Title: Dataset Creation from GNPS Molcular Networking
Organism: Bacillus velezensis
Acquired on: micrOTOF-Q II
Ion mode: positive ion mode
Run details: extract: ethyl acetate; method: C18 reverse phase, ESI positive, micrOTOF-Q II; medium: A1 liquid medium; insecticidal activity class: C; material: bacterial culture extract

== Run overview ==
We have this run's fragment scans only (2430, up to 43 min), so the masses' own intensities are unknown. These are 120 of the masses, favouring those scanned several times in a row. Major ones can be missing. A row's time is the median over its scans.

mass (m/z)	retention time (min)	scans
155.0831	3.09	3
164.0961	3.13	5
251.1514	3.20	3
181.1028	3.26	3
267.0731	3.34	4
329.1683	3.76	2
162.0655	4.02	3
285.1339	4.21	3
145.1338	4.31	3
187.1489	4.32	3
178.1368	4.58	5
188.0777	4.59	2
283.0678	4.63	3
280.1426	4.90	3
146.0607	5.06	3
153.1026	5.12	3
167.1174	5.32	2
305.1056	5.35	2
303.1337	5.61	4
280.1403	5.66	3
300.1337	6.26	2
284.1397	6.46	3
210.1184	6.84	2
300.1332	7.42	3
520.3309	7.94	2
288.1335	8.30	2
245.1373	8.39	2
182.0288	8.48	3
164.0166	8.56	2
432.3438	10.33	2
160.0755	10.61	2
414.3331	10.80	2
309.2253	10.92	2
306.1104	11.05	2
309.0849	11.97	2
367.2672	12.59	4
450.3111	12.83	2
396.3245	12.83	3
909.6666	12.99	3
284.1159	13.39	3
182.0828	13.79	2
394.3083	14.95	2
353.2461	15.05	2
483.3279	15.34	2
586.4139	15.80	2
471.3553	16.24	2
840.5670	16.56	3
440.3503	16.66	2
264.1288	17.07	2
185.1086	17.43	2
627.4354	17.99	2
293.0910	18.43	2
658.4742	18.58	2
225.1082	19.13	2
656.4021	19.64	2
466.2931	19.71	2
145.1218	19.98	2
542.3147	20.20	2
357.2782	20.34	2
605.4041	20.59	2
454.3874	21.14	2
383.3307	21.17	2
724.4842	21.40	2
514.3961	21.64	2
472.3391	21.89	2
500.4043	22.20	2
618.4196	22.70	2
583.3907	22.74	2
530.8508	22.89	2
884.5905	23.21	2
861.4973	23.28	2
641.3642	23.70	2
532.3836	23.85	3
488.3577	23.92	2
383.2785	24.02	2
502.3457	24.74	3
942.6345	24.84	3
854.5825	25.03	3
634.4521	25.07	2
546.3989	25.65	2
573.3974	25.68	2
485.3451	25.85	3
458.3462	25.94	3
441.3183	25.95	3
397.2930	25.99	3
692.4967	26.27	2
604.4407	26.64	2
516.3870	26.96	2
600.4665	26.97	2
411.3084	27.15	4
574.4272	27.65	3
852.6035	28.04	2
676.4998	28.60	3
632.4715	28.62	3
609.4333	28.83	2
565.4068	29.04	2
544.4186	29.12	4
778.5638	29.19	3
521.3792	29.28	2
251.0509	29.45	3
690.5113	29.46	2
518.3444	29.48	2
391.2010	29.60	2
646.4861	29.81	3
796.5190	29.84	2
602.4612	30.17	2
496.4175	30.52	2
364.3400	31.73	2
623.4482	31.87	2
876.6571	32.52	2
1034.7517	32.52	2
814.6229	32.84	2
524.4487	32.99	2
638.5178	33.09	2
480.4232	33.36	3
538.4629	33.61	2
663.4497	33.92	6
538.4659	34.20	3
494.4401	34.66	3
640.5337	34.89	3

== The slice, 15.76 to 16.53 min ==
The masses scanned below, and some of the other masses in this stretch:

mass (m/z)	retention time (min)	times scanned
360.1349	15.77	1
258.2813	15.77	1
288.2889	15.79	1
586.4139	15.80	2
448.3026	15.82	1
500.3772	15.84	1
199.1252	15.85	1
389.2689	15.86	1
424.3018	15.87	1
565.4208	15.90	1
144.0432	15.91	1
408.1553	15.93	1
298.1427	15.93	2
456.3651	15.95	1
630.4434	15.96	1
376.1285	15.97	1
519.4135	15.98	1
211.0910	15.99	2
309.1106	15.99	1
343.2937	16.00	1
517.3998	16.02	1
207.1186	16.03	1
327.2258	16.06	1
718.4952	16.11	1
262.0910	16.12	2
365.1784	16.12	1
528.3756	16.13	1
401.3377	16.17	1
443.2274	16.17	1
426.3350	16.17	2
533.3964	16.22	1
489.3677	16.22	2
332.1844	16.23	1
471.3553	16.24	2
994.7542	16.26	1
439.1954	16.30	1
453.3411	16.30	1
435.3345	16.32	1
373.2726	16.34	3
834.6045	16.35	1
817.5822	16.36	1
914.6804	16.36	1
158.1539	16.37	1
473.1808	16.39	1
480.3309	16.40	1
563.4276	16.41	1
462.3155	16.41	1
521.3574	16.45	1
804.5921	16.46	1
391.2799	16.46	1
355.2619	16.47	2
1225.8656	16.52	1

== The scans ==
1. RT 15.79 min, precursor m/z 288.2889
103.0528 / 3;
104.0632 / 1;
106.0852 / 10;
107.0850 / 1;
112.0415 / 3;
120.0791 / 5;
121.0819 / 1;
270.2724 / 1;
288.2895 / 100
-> Tentative formulas, best first: C17H38NO2+ 0.55. Assuming C17H38NO2+: fragments: 107.0850 C8H11+, 106.0852 C4H12NO2+. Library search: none.

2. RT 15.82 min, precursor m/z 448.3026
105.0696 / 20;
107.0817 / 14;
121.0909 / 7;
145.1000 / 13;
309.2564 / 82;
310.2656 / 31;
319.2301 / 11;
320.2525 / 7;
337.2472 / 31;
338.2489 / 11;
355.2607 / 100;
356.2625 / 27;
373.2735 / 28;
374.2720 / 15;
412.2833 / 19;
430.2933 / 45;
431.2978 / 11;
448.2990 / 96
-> C26H42NO5+; most likely C26H41NO5 as [M+H]+. No structure assigned. Class: Steroids and steroid derivatives.
Peak formulas, by exact mass: 448.2990 C26H42NO5+ (precursor); 430.2933 C26H40NO4+ loss of H2O; 412.2833 C26H38NO3+ loss of 2 H2O; 373.2735 C24H37O3+ loss of C2H5NO2; 355.2607 C24H35O2+ loss of C2H7NO3; 337.2472 C24H33O+; 309.2564 C23H33+; 145.1000 C11H13+; 105.0696 C8H9+
Candidates for C26H41NO5 [M+H]+, with the chance of each: CC(CCC(=O)NCC(=O)O)C1CCC2C3CCC4CC(O)CCC4(C)C3CC(=O)C12C (in silico): 0.15; 7-oxo-glycolithocholate, CC(CCC(=O)NCC(=O)O)C1CCC2C3C(=O)CC4CC(O)CCC4(C)C3CCC12C: 0.03; none of these: 0.82

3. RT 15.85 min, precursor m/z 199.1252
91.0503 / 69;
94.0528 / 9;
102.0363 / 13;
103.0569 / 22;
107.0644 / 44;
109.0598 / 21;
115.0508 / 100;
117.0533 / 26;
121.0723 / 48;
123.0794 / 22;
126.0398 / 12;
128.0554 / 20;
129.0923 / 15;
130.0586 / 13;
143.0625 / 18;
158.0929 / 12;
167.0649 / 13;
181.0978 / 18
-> Mass differences fit C4H8 to 143.0625. Formula: undetermined. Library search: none.

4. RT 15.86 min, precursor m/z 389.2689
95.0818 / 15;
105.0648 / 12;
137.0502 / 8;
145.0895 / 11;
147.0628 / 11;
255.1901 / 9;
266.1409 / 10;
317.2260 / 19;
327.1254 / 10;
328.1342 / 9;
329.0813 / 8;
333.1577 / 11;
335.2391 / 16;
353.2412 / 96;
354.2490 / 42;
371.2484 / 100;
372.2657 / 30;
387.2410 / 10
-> Ion formula probably C24H37O4+. Some main peaks are unassigned, so the spectrum may be mixed.

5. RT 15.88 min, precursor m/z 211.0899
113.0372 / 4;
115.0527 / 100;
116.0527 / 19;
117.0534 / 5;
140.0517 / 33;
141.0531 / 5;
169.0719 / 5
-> Tentative formulas, best first: C10H15N2OS+ 0.85. The first would be C10H14N2OS as [M+H]+. Assuming C10H15N2OS+: assigned ions: 140.0517 C7H10NS+, 116.0527 C5H10NS+, 115.0527 C9H7+, 113.0372 C9H5+. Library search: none.

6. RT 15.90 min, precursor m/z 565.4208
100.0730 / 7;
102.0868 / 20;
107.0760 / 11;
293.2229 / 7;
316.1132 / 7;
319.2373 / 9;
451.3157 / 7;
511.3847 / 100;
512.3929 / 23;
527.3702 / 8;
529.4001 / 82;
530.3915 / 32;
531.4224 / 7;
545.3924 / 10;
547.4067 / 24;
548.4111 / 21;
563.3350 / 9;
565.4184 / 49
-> Ion formula probably C32H57N2O6+.
Peak formulas, by exact mass: 565.4184 C32H57N2O6+ (precursor); 547.4067 C32H55N2O5+ loss of H2O; 529.4001 C32H53N2O4+ loss of 2 H2O; 512.3929 C29H54NO6+ loss of C3H3N; 511.3847 C32H51N2O3+ loss of 3 H2O; 319.2373 C19H31N2O2+

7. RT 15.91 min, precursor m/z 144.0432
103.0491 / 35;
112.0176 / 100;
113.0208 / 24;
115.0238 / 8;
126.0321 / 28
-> Mass differences fit H2O to 126.0321, CH4O to 112.0176. Formula: undetermined. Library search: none.

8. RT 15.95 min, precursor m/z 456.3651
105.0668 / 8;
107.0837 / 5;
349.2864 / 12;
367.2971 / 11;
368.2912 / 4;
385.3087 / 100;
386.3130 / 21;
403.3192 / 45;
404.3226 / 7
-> C26H50NO5+; most likely C26H46O5 as [M+NH4]+. No structure assigned. Class: Steroids and steroid derivatives.
Peak formulas, by exact mass: 403.3192 C26H43O3+ loss of 2 H2O + NH3; 385.3087 C26H41O2+; 368.2912 C25H38NO+; 367.2971 C26H39O+; 107.0837 C8H11+
Candidates for C26H46O5 [M+NH4]+, with the chance of each: CC(O)C(O)CCC(C)C1CCC2C3C(O)CC4CC(O)CCC4(C)C3CC(O)C12C: 0.11; CC(CCC(O)CCO)C1CCC2C3C(O)CC4CC(O)CCC4(C)C3CC(O)C12C: 0.06; none of these: 0.83

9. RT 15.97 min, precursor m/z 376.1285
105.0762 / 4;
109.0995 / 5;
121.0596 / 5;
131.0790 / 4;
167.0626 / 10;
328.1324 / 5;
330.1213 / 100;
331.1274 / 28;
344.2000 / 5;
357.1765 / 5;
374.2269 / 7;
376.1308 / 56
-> Mass differences fit CH2O2 to 330.1213. Formula: undetermined. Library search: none.

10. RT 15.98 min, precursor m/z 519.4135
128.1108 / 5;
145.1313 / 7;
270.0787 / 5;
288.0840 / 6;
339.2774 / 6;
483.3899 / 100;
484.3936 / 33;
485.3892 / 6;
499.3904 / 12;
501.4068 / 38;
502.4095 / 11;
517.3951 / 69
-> C31H55N2O4+; most likely C31H54N2O4 as [M+H]+. No structure assigned. Class: Steroids and steroid derivatives.
Peak formulas, by exact mass: 501.4068 C31H53N2O3+ loss of H2O; 483.3899 C31H51N2O2+ loss of 2 H2O; 145.1313 C7H17N2O+
Candidates for C31H54N2O4 [M+H]+, with the chance of each: CC(=O)NCCCCCNC(=O)CCC(C)C1CCC2C3CCC4CC(O)CCC4(C)C3CC(O)C12C (in silico): 0.16; none of these: 0.84

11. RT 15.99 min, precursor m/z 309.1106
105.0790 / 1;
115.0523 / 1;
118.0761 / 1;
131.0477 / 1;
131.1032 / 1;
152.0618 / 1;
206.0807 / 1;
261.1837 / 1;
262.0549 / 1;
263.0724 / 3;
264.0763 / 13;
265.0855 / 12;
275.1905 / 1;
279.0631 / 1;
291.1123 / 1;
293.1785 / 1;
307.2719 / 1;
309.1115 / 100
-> Tentative formulas, best first: C14H18ClN4O2+ 0.11. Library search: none.

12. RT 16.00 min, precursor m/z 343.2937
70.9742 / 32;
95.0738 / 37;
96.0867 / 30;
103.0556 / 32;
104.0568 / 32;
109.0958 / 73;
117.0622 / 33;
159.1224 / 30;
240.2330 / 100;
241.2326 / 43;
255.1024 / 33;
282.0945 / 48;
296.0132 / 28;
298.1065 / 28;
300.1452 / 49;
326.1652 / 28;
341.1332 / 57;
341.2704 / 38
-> Ion formula probably C19H39N2O3+. This scan alone may not settle the call. Some main peaks are unassigned, so the spectrum may be mixed.

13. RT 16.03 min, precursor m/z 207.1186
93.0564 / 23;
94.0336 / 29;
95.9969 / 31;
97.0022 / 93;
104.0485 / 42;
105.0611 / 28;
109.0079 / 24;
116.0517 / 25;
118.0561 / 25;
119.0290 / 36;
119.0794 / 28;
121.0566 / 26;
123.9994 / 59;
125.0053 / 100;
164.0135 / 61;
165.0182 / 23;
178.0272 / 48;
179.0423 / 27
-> Formula: undetermined. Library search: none.

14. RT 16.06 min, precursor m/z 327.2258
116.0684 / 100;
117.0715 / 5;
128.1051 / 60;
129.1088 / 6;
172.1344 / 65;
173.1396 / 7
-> Low-mass fragments fit 172.1344 C9H18NO2+, 116.0684 C5H10NO2+. Tentative formulas, best first: C17H31N2O4+ 0.08. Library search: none.

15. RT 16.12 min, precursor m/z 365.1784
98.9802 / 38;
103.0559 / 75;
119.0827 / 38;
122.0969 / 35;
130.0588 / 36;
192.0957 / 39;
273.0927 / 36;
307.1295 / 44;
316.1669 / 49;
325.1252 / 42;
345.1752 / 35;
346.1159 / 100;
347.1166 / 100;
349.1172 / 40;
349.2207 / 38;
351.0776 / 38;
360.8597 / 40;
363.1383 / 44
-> Low-mass fragments fit 122.0969 C8H12N+. Formula: undetermined. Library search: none.

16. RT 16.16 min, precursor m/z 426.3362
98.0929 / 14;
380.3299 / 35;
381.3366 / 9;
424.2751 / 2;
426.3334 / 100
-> Ion formula probably C28H44NO2+.
Peak formulas, by exact mass: 426.3334 C28H44NO2+ (precursor); 380.3299 C27H42N+ loss of CH2O2

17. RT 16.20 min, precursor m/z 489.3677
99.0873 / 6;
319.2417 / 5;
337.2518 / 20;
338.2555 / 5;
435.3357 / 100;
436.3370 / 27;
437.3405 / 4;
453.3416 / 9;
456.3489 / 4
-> Ion formula probably C29H49N2O4+.
Peak formulas, by exact mass: 453.3416 C29H45N2O2+ loss of 2 H2O; 435.3357 C29H43N2O+ loss of 3 H2O

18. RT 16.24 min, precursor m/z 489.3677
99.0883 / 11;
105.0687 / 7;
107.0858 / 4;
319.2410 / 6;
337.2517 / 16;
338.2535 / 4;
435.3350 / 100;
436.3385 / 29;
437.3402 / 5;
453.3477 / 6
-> Ion formula probably C29H49N2O4+.
Peak formulas, by exact mass: 453.3477 C29H45N2O2+ loss of 2 H2O; 435.3350 C29H43N2O+ loss of 3 H2O; 107.0858 C8H11+; 105.0687 C8H9+

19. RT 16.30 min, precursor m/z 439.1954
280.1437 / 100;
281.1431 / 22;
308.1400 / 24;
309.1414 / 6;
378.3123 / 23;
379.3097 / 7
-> C23H27N4O5+; most likely C23H26N4O5 as [M+H]+. No structure assigned. Class: Carboxylic acids and derivatives.
Peak formulas, by exact mass: 308.1400 C18H18N3O2+; 280.1437 C17H18N3O+

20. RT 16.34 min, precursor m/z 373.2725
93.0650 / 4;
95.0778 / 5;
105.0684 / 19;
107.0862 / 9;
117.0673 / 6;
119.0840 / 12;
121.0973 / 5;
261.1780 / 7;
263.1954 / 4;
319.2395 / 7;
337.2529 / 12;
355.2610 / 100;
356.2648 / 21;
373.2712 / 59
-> Ion formula probably C24H37O3+.
Peak formulas, by exact mass: 373.2712 C24H37O3+ (precursor); 355.2610 C24H35O2+ loss of H2O; 337.2529 C24H33O+ loss of 2 H2O; 319.2395 C24H31+ loss of 3 H2O; 119.0840 C9H11+; 107.0862 C8H11+; 105.0684 C8H9+

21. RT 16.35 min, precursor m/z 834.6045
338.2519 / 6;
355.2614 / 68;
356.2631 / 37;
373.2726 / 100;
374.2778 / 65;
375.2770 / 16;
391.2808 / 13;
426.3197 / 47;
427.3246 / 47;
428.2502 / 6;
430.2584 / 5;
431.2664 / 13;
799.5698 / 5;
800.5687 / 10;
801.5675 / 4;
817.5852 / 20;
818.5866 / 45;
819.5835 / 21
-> Ion formula probably C48H84NO10+.
Peak formulas, by exact mass: 817.5852 C48H81O10+ loss of NH3; 800.5687 C47H78NO9+; 799.5698 C48H79O9+ loss of H2O + NH3; 428.2502 C18H38NO10+; 426.3197 C24H44NO5+; 391.2808 C24H39O4+; 373.2726 C24H37O3+; 355.2614 C24H35O2+; 338.2519 C16H36NO6+

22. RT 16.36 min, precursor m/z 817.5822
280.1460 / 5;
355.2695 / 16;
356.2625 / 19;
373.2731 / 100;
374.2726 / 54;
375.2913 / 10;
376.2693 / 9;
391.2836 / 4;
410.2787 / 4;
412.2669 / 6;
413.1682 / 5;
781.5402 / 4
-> Ion formula probably C48H81O10+.
Peak formulas, by exact mass: 413.1682 C27H25O4+; 391.2836 C24H39O4+; 375.2913 C24H39O3+; 373.2731 C24H37O3+

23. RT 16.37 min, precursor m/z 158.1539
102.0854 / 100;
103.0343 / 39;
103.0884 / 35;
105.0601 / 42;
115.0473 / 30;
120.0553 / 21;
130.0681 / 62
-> Ion formula probably C9H20NO+. Some main peaks are unassigned, so the spectrum may be mixed.

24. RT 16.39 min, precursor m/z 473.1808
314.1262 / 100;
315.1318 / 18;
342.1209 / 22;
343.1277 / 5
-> C26H25N4O5+; most likely C26H24N4O5 as [M+H]+. No structure assigned. Class: Carboxylic acids and derivatives.
Peak formulas, by exact mass: 342.1209 C21H16N3O2+; 314.1262 C20H16N3O+

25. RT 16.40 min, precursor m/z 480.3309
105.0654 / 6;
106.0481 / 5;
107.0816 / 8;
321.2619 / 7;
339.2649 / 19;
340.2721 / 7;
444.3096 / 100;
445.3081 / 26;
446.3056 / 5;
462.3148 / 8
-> Likely Ser-DCA, CC(CCC(=O)NC(CO)C(=O)O)C1CCC2C3CCC4CC(O)CCC4(C)C3CC(O)C12C or a close isomer (C27H45NO6, [M+H]+). Class: Steroids and steroid derivatives.
Peak formulas, by exact mass: 462.3148 C27H44NO5+ loss of H2O; 444.3096 C27H42NO4+ loss of 2 H2O; 339.2649 C24H35O+; 321.2619 C17H37O5+; 106.0481 C3H8NO3+
Candidates for C27H45NO6 [M+H]+, with the chance of each: Ser-DCA, CC(CCC(=O)NC(CO)C(=O)O)C1CCC2C3CCC4CC(O)CCC4(C)C3CC(O)C12C: 0.18; none of these: 0.82

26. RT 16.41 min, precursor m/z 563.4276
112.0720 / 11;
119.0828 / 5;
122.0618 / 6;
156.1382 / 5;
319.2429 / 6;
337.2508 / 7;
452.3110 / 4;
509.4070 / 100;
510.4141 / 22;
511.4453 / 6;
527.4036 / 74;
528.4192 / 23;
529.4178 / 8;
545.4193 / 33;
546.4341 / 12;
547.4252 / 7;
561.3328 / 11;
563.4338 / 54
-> Mass differences fit 2 H2O to 527.4036. Formula: undetermined. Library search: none.

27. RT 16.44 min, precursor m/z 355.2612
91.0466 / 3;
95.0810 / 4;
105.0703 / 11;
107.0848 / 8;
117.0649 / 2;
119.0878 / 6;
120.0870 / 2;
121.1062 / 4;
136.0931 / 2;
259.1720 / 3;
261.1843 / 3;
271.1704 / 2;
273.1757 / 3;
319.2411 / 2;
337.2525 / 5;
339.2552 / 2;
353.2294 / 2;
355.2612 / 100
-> Ion formula probably C24H35O2+. Possibly formed in the source.

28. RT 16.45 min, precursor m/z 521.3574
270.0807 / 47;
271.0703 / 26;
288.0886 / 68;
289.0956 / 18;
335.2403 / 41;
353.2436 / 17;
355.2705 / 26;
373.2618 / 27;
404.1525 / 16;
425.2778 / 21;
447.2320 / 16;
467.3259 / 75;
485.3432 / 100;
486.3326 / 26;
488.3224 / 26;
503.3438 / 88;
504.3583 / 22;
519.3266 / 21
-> The ion is C29H49N2O6+. This ion alone may not settle the call.
Peak formulas, by exact mass: 503.3438 C29H47N2O5+ loss of H2O; 467.3259 C29H43N2O3+ loss of 3 H2O; 425.2778 C26H37N2O3+; 373.2618 C26H33N2+; 355.2705 C23H35N2O+; 353.2436 C19H33N2O4+; 335.2403 C17H35O6+

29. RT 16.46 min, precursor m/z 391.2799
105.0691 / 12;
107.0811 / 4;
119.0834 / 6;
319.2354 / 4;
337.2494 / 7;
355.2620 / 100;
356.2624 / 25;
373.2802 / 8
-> Likely cholic acid, CC(CCC(=O)O)C1CCC2C3C(O)CC4CC(O)CCC4(C)C3CC(O)C12C or a close isomer (C24H40O5, [M+H-H2O]+). Class: Steroids and steroid derivatives.
Peak formulas, by exact mass: 355.2620 C24H35O2+ loss of 2 H2O; 337.2494 C24H33O+ loss of 3 H2O; 119.0834 C9H11+; 105.0691 C8H9+

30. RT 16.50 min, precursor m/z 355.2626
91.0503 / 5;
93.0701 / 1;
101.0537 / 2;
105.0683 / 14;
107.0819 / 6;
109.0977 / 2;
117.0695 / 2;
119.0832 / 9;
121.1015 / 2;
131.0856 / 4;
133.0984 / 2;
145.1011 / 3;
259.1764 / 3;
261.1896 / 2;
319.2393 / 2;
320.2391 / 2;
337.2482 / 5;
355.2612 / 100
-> Ion formula probably C24H35O2+.
Peak formulas, by exact mass: 355.2612 C24H35O2+ (precursor); 337.2482 C24H33O+ loss of H2O; 319.2393 C24H31+ loss of 2 H2O; 145.1011 C11H13+; 131.0856 C10H11+; 121.1015 C9H13+; 119.0832 C9H11+; 117.0695 C9H9+; 105.0683 C8H9+; 93.0701 C7H9+

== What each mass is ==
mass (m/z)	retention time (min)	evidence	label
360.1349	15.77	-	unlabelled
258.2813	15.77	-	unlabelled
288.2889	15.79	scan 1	unlabelled
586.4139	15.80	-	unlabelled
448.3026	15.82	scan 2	probably C26H41NO5 [M+H]+
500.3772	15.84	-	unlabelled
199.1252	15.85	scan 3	unlabelled
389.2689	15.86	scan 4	tentatively C24H37O4+ (the spectrum may be mixed)
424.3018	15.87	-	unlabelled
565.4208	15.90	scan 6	tentatively C32H57N2O6+
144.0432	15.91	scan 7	unlabelled
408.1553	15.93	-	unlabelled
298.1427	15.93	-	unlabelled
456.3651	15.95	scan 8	probably C26H46O5 [M+NH4]+
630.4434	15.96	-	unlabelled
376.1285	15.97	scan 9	unlabelled
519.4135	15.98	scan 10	probably C31H54N2O4 [M+H]+
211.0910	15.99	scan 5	unlabelled
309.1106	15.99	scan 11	unlabelled
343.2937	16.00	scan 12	tentatively C19H39N2O3+ (the spectrum may be mixed)
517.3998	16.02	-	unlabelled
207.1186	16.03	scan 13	unlabelled
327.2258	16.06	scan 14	unlabelled
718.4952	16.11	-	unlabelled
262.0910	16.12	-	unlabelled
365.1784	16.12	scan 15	unlabelled
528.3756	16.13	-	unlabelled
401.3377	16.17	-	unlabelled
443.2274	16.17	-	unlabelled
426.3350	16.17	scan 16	tentatively C28H44NO2+
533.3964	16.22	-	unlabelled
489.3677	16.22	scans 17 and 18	tentatively C29H49N2O4+
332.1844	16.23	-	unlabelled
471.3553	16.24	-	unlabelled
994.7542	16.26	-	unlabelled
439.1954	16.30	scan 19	probably C23H26N4O5 [M+H]+
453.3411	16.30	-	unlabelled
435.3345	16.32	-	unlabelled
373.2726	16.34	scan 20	tentatively C24H37O3+
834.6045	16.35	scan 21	tentatively C48H84NO10+
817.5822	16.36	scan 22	tentatively C48H81O10+
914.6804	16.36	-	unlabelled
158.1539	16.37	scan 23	tentatively C9H20NO+ (the spectrum may be mixed)
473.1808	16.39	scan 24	probably C26H24N4O5 [M+H]+
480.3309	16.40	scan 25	likely Ser-DCA or an isomer, C27H45NO6 [M+H]+
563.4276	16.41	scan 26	unlabelled
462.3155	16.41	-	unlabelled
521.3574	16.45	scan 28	probably C29H49N2O6+
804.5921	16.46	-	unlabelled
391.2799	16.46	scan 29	likely cholic acid or an isomer, C24H40O5 [M+H-H2O]+
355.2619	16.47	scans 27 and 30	tentatively C24H35O2+
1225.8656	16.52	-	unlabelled